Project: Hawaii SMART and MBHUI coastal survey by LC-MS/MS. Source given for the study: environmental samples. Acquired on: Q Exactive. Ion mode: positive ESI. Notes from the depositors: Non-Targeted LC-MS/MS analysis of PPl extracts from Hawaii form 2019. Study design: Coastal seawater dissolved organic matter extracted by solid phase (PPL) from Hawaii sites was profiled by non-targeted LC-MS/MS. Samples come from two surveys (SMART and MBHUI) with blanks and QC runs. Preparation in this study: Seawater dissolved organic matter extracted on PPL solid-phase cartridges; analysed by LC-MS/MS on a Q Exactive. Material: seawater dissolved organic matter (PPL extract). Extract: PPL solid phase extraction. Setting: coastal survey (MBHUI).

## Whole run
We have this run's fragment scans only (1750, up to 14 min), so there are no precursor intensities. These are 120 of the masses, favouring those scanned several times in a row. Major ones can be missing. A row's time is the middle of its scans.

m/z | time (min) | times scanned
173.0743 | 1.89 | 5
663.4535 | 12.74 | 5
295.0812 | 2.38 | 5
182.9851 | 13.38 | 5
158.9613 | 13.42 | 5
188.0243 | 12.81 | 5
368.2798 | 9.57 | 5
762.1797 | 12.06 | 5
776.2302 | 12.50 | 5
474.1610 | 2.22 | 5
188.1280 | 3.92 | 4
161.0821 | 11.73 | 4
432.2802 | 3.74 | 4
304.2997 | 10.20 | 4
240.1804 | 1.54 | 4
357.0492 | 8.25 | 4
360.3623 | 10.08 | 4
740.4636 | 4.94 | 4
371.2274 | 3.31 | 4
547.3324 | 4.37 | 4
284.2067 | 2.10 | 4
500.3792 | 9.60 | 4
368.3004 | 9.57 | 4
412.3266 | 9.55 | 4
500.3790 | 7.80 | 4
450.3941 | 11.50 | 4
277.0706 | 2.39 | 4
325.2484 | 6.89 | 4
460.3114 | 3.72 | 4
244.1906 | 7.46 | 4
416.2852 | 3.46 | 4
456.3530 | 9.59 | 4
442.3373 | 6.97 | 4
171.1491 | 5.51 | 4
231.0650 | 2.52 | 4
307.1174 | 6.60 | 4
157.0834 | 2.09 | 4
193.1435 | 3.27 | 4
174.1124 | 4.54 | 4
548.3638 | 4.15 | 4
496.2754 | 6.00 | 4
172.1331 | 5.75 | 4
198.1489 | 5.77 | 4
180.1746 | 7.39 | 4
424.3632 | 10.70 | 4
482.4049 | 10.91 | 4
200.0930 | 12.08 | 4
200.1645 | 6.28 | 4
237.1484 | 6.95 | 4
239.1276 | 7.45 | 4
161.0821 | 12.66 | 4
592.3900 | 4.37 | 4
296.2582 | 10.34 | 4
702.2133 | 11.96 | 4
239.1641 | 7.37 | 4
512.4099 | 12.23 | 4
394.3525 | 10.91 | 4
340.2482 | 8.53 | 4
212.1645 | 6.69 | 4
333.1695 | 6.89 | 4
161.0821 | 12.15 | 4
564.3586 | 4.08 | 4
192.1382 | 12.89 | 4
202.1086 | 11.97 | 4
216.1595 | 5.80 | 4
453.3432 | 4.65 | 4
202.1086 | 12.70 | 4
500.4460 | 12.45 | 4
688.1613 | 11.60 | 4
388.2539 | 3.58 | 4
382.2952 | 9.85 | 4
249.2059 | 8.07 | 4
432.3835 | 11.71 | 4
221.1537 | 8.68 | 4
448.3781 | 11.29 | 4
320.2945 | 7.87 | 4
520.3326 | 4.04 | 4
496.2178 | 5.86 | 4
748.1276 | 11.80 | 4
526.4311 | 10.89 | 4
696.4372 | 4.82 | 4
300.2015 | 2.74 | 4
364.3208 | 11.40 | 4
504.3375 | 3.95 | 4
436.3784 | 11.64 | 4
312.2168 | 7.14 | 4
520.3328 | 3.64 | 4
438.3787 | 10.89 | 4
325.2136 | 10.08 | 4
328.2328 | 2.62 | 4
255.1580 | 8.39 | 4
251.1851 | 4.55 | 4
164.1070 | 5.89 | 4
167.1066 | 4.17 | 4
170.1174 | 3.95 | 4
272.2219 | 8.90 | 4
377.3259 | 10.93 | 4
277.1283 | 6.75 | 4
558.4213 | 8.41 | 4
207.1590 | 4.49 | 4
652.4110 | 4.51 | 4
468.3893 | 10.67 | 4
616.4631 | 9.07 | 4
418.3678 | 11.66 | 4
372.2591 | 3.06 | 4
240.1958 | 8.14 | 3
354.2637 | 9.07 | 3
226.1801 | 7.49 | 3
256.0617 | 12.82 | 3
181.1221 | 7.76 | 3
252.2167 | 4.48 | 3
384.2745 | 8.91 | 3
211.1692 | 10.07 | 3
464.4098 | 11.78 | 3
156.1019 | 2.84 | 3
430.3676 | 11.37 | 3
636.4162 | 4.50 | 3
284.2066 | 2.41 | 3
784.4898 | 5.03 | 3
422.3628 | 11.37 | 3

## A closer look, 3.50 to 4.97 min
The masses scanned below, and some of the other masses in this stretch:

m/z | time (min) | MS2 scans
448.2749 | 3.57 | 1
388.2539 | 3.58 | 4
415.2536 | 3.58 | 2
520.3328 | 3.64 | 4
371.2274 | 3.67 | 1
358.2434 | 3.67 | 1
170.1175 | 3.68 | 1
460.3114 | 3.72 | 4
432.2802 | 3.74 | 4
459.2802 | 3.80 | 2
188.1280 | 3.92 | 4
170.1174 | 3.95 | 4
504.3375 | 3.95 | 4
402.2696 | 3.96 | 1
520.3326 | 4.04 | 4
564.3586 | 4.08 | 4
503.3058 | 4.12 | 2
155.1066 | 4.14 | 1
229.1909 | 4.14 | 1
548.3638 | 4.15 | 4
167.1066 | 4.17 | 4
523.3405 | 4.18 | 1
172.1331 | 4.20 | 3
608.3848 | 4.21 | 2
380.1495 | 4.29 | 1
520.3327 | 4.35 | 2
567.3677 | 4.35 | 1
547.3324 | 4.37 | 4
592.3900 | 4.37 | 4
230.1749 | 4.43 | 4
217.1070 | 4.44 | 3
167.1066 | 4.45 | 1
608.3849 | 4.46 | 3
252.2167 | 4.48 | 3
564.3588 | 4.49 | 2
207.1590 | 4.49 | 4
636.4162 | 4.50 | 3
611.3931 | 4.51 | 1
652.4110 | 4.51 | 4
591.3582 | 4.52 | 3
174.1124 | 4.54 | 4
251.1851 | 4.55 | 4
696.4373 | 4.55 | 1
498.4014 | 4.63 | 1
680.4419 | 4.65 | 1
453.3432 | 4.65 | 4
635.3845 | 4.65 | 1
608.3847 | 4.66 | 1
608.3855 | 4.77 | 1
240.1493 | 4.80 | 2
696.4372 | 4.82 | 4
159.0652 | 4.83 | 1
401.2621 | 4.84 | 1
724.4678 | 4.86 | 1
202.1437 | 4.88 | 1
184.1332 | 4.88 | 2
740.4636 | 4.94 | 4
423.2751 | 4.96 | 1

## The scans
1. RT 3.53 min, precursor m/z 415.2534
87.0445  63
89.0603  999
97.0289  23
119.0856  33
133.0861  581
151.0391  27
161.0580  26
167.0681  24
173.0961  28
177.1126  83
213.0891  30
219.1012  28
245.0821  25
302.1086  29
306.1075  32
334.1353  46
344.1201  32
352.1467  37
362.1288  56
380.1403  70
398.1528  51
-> [M+H]+ of C18H38O10, probably Nonaethylene glycol, OCCOCCOCCOCCOCCOCCOCCOCCOCCO. Class: Organooxygen compounds.
Possible structures for C18H38O10 [M+H]+ (probability): Nonaethylene glycol, OCCOCCOCCOCCOCCOCCOCCOCCOCCO, p=0.89 | none of these, p=0.11
Peak formulas, by exact mass: 177.1126: C8H17O4+ from *CCOCCOCCOCCO | 133.0861: C6H13O3+ from *CCOCCOCCO | 89.0603: C4H9O2+ from *CCOCCO | 87.0445: C4H7O2+

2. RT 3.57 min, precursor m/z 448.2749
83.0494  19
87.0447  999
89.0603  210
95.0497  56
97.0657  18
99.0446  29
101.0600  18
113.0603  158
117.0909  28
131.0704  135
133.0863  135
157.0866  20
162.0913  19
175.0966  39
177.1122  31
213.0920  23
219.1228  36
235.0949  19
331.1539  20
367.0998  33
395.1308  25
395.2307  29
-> Tentative composition C18H42NO11+.
Peak formulas, by exact mass: 133.0863: C6H13O3+ | 131.0704: C6H11O3+ | 113.0603: C6H9O2+ | 95.0497: C6H7O+ | 89.0603: C4H9O2+ | 87.0447: C4H7O2+

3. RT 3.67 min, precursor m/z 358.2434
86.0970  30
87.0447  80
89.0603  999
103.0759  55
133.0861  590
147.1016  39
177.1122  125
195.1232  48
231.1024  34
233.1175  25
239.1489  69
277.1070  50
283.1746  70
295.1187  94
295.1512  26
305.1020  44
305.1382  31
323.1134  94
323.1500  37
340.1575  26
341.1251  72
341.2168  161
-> Ion C15H36NO8+, likely [M+NH4]+ of C15H32O8; structure open. Class: Organooxygen compounds.
Possible structures for C15H32O8 [M+NH4]+ (probability): COCCOCCOCCOCCOCCOCCOCCO, p=0.08 | OCCCOCCOCCOCCOCCOCCOCCO, p=0.05 | none of these, p=0.87
Peak formulas, by exact mass: 239.1489: C10H23O6+ | 195.1232: C8H19O5+ | 177.1122: C8H17O4+ | 133.0861: C6H13O3+ | 103.0759: C5H11O2+ | 89.0603: C4H9O2+ | 87.0447: C4H7O2+

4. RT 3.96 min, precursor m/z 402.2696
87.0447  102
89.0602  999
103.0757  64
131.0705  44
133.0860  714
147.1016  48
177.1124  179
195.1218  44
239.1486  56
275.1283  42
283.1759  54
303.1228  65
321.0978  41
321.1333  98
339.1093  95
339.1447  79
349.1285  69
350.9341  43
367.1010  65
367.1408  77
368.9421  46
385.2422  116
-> Ion C17H40NO9+, likely [M+NH4]+ of C17H36O9; structure open. Class: Organooxygen compounds.
Peak formulas, by exact mass: 283.1759: C12H27O7+ | 177.1124: C8H17O4+ | 147.1016: C7H15O3+ | 133.0860: C6H13O3+ | 131.0705: C6H11O3+ | 103.0757: C5H11O2+ | 89.0602: C4H9O2+ | 87.0447: C4H7O2+

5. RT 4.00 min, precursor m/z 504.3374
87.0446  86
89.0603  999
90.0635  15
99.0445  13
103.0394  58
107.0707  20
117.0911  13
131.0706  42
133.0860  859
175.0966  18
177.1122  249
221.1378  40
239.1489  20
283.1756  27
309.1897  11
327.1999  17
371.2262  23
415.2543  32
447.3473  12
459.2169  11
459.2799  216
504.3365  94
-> [M+NH4]+ of C22H46O11; best candidate, uncertain: CCOCCOCCOCCOCCOCCOCCOCCOCCOCCOCCO. Class: Organooxygen compounds.
Possible structures for C22H46O11 [M+NH4]+ (probability): CCOCCOCCOCCOCCOCCOCCOCCOCCOCCOCCO, p=0.64 | OCCOCCOCCOCCOCCCCOCCOCCOCCOCCOCCO, p=0.03 | none of these, p=0.33
Peak formulas, by exact mass: 504.3365: precursor | 177.1122: C8H17O4+ | 133.0860: C6H13O3+ | 131.0706: C6H11O3+ | 103.0394: C4H7O3+ | 89.0603: C4H9O2+ | 87.0446: C4H7O2+

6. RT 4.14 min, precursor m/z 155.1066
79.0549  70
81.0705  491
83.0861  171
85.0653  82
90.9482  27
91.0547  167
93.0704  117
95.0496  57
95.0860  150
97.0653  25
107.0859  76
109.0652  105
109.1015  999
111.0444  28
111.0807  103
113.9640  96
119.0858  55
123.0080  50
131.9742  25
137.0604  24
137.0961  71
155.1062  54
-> Composition C9H15O2+; not identified further.
Peak formulas, by exact mass: 155.1062: precursor | 137.0961: C9H13O+ | 119.0858: C9H11+ | 111.0807: C7H11O+ | 109.1015: C8H13+ | 109.0652: C7H9O+ | 107.0859: C8H11+ | 95.0860: C7H11+ | 95.0496: C6H7O+ | 93.0704: C7H9+ | 91.0547: C7H7+ | 85.0653: C5H9O+ | 83.0861: C6H11+ | 81.0705: C6H9+ | 79.0549: C6H7+

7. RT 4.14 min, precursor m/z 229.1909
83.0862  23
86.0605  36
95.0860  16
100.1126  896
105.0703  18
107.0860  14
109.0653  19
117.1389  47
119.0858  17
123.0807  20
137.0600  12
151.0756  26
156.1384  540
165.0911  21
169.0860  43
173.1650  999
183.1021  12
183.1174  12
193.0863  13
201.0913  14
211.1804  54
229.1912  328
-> [M+H]+ of C12H24N2O2, probably N-[6-(propanoylamino)hexyl]propanamide, CCC(=O)NCCCCCCNC(=O)CC. Class: Carboxylic acids and derivatives.
Possible structures for C12H24N2O2 [M+H]+ (probability): N-[6-(propanoylamino)hexyl]propanamide, CCC(=O)NCCCCCCNC(=O)CC, p=0.74 | none of these, p=0.26
Peak formulas, by exact mass: 229.1912: precursor | 211.1804: C12H23N2O+ | 173.1650: C9H21N2O+ from *NCCCCCCNC(=O)CC | 156.1384: C9H18NO+ from *CCCCCCNC(=O)CC | 117.1389: C6H17N2+ | 100.1126: C6H14N+

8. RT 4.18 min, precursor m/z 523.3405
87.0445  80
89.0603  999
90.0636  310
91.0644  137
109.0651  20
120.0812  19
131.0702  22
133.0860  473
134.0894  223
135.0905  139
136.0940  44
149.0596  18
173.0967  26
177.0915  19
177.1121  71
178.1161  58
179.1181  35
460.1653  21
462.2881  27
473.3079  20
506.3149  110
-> Precursor loses NH3 to 506.3149. Low-mass fragments fit 133.0860 C6H13O3+, 89.0603 C4H9O2+, 87.0445 C4H7O2+. Commonly read as 133.0860 (polyethylene glycol unit), 89.0603 (polyethylene glycol unit), though other structures fit.

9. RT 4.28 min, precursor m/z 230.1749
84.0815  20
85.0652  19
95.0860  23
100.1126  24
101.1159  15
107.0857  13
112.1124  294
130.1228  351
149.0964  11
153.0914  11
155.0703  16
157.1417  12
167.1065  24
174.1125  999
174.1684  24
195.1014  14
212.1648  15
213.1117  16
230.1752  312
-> [M+H]+ of C12H23NO3, probably Icaridin, CCC(C)OC(=O)N1CCCCC1CCO. Class: Piperidines.
Possible structures for C12H23NO3 [M+H]+ (probability): Icaridin, CCC(C)OC(=O)N1CCCCC1CCO, p=0.81 | none of these, p=0.19
Peak formulas, by exact mass: 230.1752: precursor | 174.1125: C8H16NO3+ from *OC(=O)N1CCCCC1CCO | 130.1228: C7H16NO+ from *N1CCCCC1CCO | 112.1124: C7H14N+

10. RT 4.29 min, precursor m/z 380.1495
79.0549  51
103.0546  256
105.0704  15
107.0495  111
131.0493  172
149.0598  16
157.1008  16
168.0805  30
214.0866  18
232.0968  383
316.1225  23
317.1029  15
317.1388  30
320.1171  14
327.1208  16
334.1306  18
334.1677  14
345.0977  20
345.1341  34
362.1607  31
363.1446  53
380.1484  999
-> Candidate ion formulas, none certain: C22H22NO5+, score 0.69. Assuming C22H22NO5+: peaks explained: 232.0968 C13H14NO3+, 214.0866 C13H12NO2+, 168.0805 C12H10N+, 157.1008 C12H13+, 149.0598 C9H9O2+, 131.0493 C9H7O+, 107.0495 C7H7O+, 103.0546 C8H7+, 79.0549 C6H7+.

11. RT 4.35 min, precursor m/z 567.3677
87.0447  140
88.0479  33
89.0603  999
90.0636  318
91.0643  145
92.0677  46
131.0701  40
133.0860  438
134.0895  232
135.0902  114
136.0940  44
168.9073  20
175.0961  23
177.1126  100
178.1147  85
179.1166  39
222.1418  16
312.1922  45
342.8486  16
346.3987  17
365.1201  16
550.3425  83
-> Low-mass fragments fit 133.0860 C6H13O3+, 89.0603 C4H9O2+, 87.0447 C4H7O2+. Commonly read as 133.0860 (polyethylene glycol unit), 89.0603 (polyethylene glycol unit), though other structures fit.

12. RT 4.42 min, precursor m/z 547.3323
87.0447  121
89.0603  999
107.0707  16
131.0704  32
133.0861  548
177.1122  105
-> [M+H]+ of C24H50O13, probably dodecaethylene glycol, OCCOCCOCCOCCOCCOCCOCCOCCOCCOCCOCCOCCO. Class: Organooxygen compounds.
Possible structures for C24H50O13 [M+H]+ (probability): dodecaethylene glycol, OCCOCCOCCOCCOCCOCCOCCOCCOCCOCCOCCOCCO, p=0.84 | none of these, p=0.16
Peak formulas, by exact mass: 177.1122: C8H17O4+ from *CCOCCOCCOCCO | 133.0861: C6H13O3+ from *CCOCCOCCO | 89.0603: C4H9O2+ from *CCOCCO | 87.0447: C4H7O2+

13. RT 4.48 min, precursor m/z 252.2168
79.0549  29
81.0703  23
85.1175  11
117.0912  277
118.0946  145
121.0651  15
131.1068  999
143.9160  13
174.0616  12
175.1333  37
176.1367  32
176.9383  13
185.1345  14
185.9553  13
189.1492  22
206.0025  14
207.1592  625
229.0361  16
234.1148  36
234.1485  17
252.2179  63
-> Ion C12H30NO4+, likely [M+NH4]+ of C12H26O4; structure open. Class: Organooxygen compounds.
Peak formulas, by exact mass: 252.2179: precursor | 207.1592: C10H23O4+ | 131.1068: C7H15O2+ | 117.0912: C6H13O2+

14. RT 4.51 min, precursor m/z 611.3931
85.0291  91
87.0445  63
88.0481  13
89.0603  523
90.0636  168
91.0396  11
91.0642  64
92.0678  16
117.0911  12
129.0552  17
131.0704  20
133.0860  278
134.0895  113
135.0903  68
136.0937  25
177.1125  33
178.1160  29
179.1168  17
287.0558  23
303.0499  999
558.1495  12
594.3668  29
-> Low-mass fragments fit 133.0860 C6H13O3+, 89.0603 C4H9O2+, 87.0445 C4H7O2+. Commonly read as 133.0860 (polyethylene glycol unit), 89.0603 (polyethylene glycol unit), though other structures fit.

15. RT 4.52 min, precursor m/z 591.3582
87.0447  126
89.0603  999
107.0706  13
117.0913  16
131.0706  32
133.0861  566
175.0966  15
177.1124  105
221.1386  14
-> C26H54O14, seen as [M+H]+. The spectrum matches HO-PEG13-OH, OCCOCCOCCOCCOCCOCCOCCOCCOCCOCCOCCOCCOCCO (MSI level 2). Isomers are not excluded.
Peak formulas, by exact mass: 221.1386: C10H21O5+ from *CCOCCOCCOCCOCCO | 177.1124: C8H17O4+ from *CCOCCOCCOCCO | 175.0966: C8H15O4+ | 133.0861: C6H13O3+ from *CCOCCOCCO | 131.0706: C6H11O3+ | 117.0913: C6H13O2+ | 89.0603: C4H9O2+ from *CCOCCO | 87.0447: C4H7O2+

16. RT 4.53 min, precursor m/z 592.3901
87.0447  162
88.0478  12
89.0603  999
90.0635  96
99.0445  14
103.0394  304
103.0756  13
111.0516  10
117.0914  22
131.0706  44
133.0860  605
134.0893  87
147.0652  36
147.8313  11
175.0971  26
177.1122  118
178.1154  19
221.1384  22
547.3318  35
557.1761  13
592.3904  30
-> Ion C26H58NO13+, likely [M+NH4]+ of C26H54O13; structure open. Class: Organooxygen compounds.
Peak formulas, by exact mass: 592.3904: precursor | 177.1122: C8H17O4+ | 133.0860: C6H13O3+ | 131.0706: C6H11O3+ | 103.0394: C4H7O3+ | 89.0603: C4H9O2+ | 87.0447: C4H7O2+

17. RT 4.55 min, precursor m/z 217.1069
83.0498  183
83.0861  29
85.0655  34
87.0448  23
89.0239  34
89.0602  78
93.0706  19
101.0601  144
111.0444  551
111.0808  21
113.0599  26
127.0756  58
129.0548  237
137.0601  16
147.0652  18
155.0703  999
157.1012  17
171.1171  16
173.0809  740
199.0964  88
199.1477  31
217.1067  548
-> Composition C10H17O5+; not identified further.
Peak formulas, by exact mass: 217.1067: precursor | 199.0964: C10H15O4+ | 173.0809: C8H13O4+ | 155.0703: C8H11O3+ | 129.0548: C6H9O3+ | 127.0756: C7H11O2+ | 111.0444: C6H7O2+ | 101.0601: C5H9O2+ | 89.0602: C4H9O2+ | 83.0498: C5H7O+

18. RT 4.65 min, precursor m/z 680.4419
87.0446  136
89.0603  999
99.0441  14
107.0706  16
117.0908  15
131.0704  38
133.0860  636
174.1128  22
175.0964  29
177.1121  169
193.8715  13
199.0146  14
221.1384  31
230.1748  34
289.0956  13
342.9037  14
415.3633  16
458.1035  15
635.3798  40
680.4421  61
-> [M+NH4]+ of C30H62O15; a weak lead is OCCOCCOCCOCCOCCOCCOCCCCOCCOCCOCCOCCOCCOCCOCCO or something close to it. Class: Organooxygen compounds.
Peak formulas, by exact mass: 680.4421: precursor | 177.1121: C8H17O4+ | 133.0860: C6H13O3+ | 89.0603: C4H9O2+ | 87.0446: C4H7O2+

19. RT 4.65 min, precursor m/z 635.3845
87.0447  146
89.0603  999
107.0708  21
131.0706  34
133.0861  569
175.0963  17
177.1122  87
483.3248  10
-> [M+H]+ of C28H58O15, probably HO-PEG14-OH, OCCOCCOCCOCCOCCOCCOCCOCCOCCOCCOCCOCCOCCOCCO. Class: Organooxygen compounds.
Possible structures for C28H58O15 [M+H]+ (probability): HO-PEG14-OH, OCCOCCOCCOCCOCCOCCOCCOCCOCCOCCOCCOCCOCCOCCO, p=0.83 | none of these, p=0.17
Peak formulas, by exact mass: 177.1122: C8H17O4+ from *CCOCCOCCOCCO | 133.0861: C6H13O3+ from *CCOCCOCCO | 89.0603: C4H9O2+ from *CCOCCO | 87.0447: C4H7O2+

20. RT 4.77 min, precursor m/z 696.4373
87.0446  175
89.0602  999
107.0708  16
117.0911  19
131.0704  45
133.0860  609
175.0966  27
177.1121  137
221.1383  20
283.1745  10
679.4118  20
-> [M+NH4]+ of C30H62O16, probably HO-PEG15-OH, OCCOCCOCCOCCOCCOCCOCCOCCOCCOCCOCCOCCOCCOCCOCCO. Class: Organooxygen compounds.
Possible structures for C30H62O16 [M+NH4]+ (probability): HO-PEG15-OH, OCCOCCOCCOCCOCCOCCOCCOCCOCCOCCOCCOCCOCCOCCOCCO, p=0.89 | none of these, p=0.11
Peak formulas, by exact mass: 177.1121: C8H17O4+ from *CCOCCOCCOCCO | 133.0860: C6H13O3+ from *CCOCCOCCO | 131.0704: C6H11O3+ | 89.0602: C4H9O2+ from *CCOCCO | 87.0446: C4H7O2+

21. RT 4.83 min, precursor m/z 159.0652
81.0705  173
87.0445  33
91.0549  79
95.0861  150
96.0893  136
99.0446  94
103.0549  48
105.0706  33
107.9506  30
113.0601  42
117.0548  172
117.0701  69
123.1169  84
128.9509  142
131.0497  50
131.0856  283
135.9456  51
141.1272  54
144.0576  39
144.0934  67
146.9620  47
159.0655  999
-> Ion C7H11O4+, likely [M+H]+ of C7H10O4; structure open.

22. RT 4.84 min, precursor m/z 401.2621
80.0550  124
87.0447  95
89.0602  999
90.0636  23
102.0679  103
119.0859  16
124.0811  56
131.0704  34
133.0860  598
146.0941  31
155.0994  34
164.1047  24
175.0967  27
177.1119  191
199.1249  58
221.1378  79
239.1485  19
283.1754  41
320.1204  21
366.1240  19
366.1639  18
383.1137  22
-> Low-mass fragments fit 133.0860 C6H13O3+, 89.0602 C4H9O2+, 87.0447 C4H7O2+. Commonly read as 133.0860 (polyethylene glycol unit), 89.0602 (polyethylene glycol unit), though other structures fit.

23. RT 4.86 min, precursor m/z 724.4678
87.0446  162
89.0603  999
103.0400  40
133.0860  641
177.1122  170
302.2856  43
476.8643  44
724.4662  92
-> Tentative composition C32H70NO16+.
Possible structures for C32H66O16 [M+NH4]+ (probability): OCCOCCOCCOCCOCCOCCOCCOCCCCOCCOCCOCCOCCOCCOCCOCCO (in silico), p=0.11 | CCOCCOCCOCCOCCOCCOCCOCCOCCOCCOCCOCCOCCOCCOCCOCCO, p=0.04 | none of these, p=0.85
Peak formulas, by exact mass: 724.4662: precursor | 302.2856: C21H36N+ | 177.1122: C8H17O4+ | 133.0860: C6H13O3+ | 103.0400: C4H7O3+ | 89.0603: C4H9O2+ | 87.0446: C4H7O2+

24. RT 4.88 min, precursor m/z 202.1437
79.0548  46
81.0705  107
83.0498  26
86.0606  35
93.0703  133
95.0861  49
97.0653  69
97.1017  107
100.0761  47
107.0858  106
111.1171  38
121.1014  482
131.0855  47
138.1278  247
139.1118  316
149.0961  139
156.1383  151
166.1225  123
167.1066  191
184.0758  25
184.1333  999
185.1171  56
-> [M+H]+ of C10H19NO3; best candidate, uncertain: 10-amino-10-oxodecanoic acid, NC(=O)CCCCCCCCC(=O)O. Class: Fatty Acyls.
Possible structures for C10H19NO3 [M+H]+ (probability): 10-amino-10-oxodecanoic acid, NC(=O)CCCCCCCCC(=O)O, p=0.62 | 8-amino-3,6-dimethyl-8-oxooctanoic acid, CC(CCC(C)CC(=O)O)CC(N)=O, p=0.08 | none of these, p=0.30
Peak formulas, by exact mass: 185.1171: C10H17O3+ | 184.1333: C10H18NO2+ | 167.1066: C10H15O2+ | 166.1225: C10H16NO+ | 156.1383: C9H18NO+ | 149.0961: C10H13O+ | 139.1118: C9H15O+ | 138.1278: C9H16N+ | 131.0855: C10H11+ | 121.1014: C9H13+ | 107.0858: C8H11+ | 100.0761: C5H10NO+ | 97.1017: C7H13+ | 97.0653: C6H9O+ | 95.0861: C7H11+ | 93.0703: C7H9+ | 81.0705: C6H9+ | 79.0548: C6H7+

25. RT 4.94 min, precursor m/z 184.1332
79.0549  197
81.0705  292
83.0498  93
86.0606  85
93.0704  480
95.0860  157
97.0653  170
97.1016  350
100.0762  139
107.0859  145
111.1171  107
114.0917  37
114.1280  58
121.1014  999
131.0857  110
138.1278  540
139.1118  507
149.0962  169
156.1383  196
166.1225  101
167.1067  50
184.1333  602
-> Elutes with scan 24, and the two masses fit one molecule, C10H19NO3, as [M+H]+ there and [M+H-H2O]+ here. So this ion is probably C10H18NO2+.
Peak formulas, by exact mass: 184.1333: precursor | 167.1067: C10H15O2+ | 166.1225: C10H16NO+ | 156.1383: C9H18NO+ | 149.0962: C10H13O+ | 139.1118: C9H15O+ | 138.1278: C9H16N+ | 131.0857: C10H11+ | 121.1014: C9H13+ | 111.1171: C8H15+ | 107.0859: C8H11+ | 97.1016: C7H13+ | 97.0653: C6H9O+ | 95.0860: C7H11+ | 93.0704: C7H9+ | 83.0498: C5H7O+ | 81.0705: C6H9+ | 79.0549: C6H7+

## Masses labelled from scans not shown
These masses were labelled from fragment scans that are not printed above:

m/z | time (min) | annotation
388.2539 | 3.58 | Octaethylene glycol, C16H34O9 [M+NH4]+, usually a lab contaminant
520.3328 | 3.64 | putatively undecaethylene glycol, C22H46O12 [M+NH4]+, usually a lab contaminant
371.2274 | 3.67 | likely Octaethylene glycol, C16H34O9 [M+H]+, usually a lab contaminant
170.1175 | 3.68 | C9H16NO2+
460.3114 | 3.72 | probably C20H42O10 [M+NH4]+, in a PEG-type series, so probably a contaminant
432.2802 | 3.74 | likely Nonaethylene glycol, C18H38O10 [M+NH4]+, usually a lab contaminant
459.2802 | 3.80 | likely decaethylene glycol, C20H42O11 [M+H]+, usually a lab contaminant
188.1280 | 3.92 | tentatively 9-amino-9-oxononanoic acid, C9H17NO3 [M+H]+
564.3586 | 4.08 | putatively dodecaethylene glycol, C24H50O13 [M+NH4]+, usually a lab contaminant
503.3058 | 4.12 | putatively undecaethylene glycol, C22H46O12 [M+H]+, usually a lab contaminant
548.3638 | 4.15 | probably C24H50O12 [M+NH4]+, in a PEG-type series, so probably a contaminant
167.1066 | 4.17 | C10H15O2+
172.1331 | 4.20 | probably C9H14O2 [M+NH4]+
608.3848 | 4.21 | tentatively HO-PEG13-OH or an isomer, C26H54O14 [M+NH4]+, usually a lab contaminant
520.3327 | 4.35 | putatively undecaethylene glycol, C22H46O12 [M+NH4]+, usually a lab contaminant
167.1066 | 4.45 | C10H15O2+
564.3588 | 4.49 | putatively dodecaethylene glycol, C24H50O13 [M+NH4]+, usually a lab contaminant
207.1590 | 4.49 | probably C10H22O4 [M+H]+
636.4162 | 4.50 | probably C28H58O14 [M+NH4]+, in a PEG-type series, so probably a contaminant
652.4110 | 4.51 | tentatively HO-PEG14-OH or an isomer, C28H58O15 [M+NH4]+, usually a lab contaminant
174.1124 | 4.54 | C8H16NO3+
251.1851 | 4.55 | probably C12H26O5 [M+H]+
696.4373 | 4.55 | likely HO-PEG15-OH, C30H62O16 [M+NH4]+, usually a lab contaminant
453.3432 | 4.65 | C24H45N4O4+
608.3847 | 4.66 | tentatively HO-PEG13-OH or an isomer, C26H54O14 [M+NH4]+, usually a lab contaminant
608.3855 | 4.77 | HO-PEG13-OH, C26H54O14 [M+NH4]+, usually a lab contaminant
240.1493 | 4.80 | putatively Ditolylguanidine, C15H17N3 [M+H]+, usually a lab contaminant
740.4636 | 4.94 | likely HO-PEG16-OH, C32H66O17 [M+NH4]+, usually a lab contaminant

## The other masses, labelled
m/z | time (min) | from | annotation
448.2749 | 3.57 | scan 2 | tentatively C18H42NO11+
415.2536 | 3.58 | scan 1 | likely Nonaethylene glycol, C18H38O10 [M+H]+, usually a lab contaminant
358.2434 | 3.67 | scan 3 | probably C15H32O8 [M+NH4]+
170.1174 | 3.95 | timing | probably [M+H-H2O]+ of the molecule that gives 188.1280 (tentatively 9-amino-9-oxononanoic acid)
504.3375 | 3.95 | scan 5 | tentatively CCOCCOCCOCCOCCOCCOCCOCCOCCOCCOCCO, C22H46O11 [M+NH4]+, usually a lab contaminant
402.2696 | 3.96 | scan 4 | probably C17H36O9 [M+NH4]+
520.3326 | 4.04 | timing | probably [M+NH4]+ of the molecule that gives 503.3058 (putatively undecaethylene glycol), usually a lab contaminant
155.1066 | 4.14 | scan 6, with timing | probably [M+H]+ of the molecule that gives 172.1331 (C9H14O2)
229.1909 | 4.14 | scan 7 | likely N-[6-(propanoylamino)hexyl]propanamide, C12H24N2O2 [M+H]+
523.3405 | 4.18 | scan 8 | unknown
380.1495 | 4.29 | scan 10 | unknown
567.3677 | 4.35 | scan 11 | unknown
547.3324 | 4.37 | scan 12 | likely dodecaethylene glycol, C24H50O13 [M+H]+, usually a lab contaminant
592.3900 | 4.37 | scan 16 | probably C26H54O13 [M+NH4]+, in a PEG-type series, so probably a contaminant
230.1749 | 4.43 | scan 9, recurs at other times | likely Icaridin, C12H23NO3 [M+H]+ (perhaps background, or a peak's tail)
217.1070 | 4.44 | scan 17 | C10H17O5+
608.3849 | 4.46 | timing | probably [M+NH4]+ of the molecule that gives 591.3582 (putatively HO-PEG13-OH), usually a lab contaminant
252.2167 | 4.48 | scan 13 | probably C12H26O4 [M+NH4]+
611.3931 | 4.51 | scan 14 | unknown
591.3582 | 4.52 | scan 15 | putatively HO-PEG13-OH, C26H54O14 [M+H]+, usually a lab contaminant
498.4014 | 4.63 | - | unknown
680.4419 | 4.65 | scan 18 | tentatively OCCOCCOCCOCCOCCOCCOCCCCOCCOCCOCCOCCOCCOCCOCCO or an isomer, C30H62O15 [M+NH4]+, usually a lab contaminant
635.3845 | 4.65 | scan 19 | likely HO-PEG14-OH, C28H58O15 [M+H]+, usually a lab contaminant
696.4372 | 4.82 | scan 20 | likely HO-PEG15-OH, C30H62O16 [M+NH4]+, usually a lab contaminant
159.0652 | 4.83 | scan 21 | probably C7H10O4 [M+H]+
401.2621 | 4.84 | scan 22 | unknown
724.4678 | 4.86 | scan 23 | tentatively C32H70NO16+, in a PEG-type series, so probably a contaminant
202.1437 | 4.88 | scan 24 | tentatively 10-amino-10-oxodecanoic acid, C10H19NO3 [M+H]+
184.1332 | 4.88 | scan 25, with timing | probably [M+H-H2O]+ of the molecule that gives 202.1437 (tentatively 10-amino-10-oxodecanoic acid)
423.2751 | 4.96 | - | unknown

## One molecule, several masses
- At 3.92 min, 2 masses probably come from one molecule, tentatively 9-amino-9-oxononanoic acid (C9H17NO3): 188.1280 [M+H]+ and 170.1174 [M+H-H2O]+.
- At 4.12 min, 2 masses probably come from one molecule, putatively undecaethylene glycol (C22H46O12), usually a lab contaminant: 503.3058 [M+H]+ and 520.3326 [M+NH4]+.
- At 4.20 min, 2 masses probably come from one molecule, C9H14O2: 172.1331 [M+NH4]+ and 155.1066 [M+H]+.
- At 4.52 min, 2 masses probably come from one molecule, putatively HO-PEG13-OH (C26H54O14), usually a lab contaminant: 591.3582 [M+H]+ and 608.3849 [M+NH4]+.
- At 4.88 min, 2 masses probably come from one molecule, tentatively 10-amino-10-oxodecanoic acid (C10H19NO3): 202.1437 [M+H]+ and 184.1332 [M+H-H2O]+.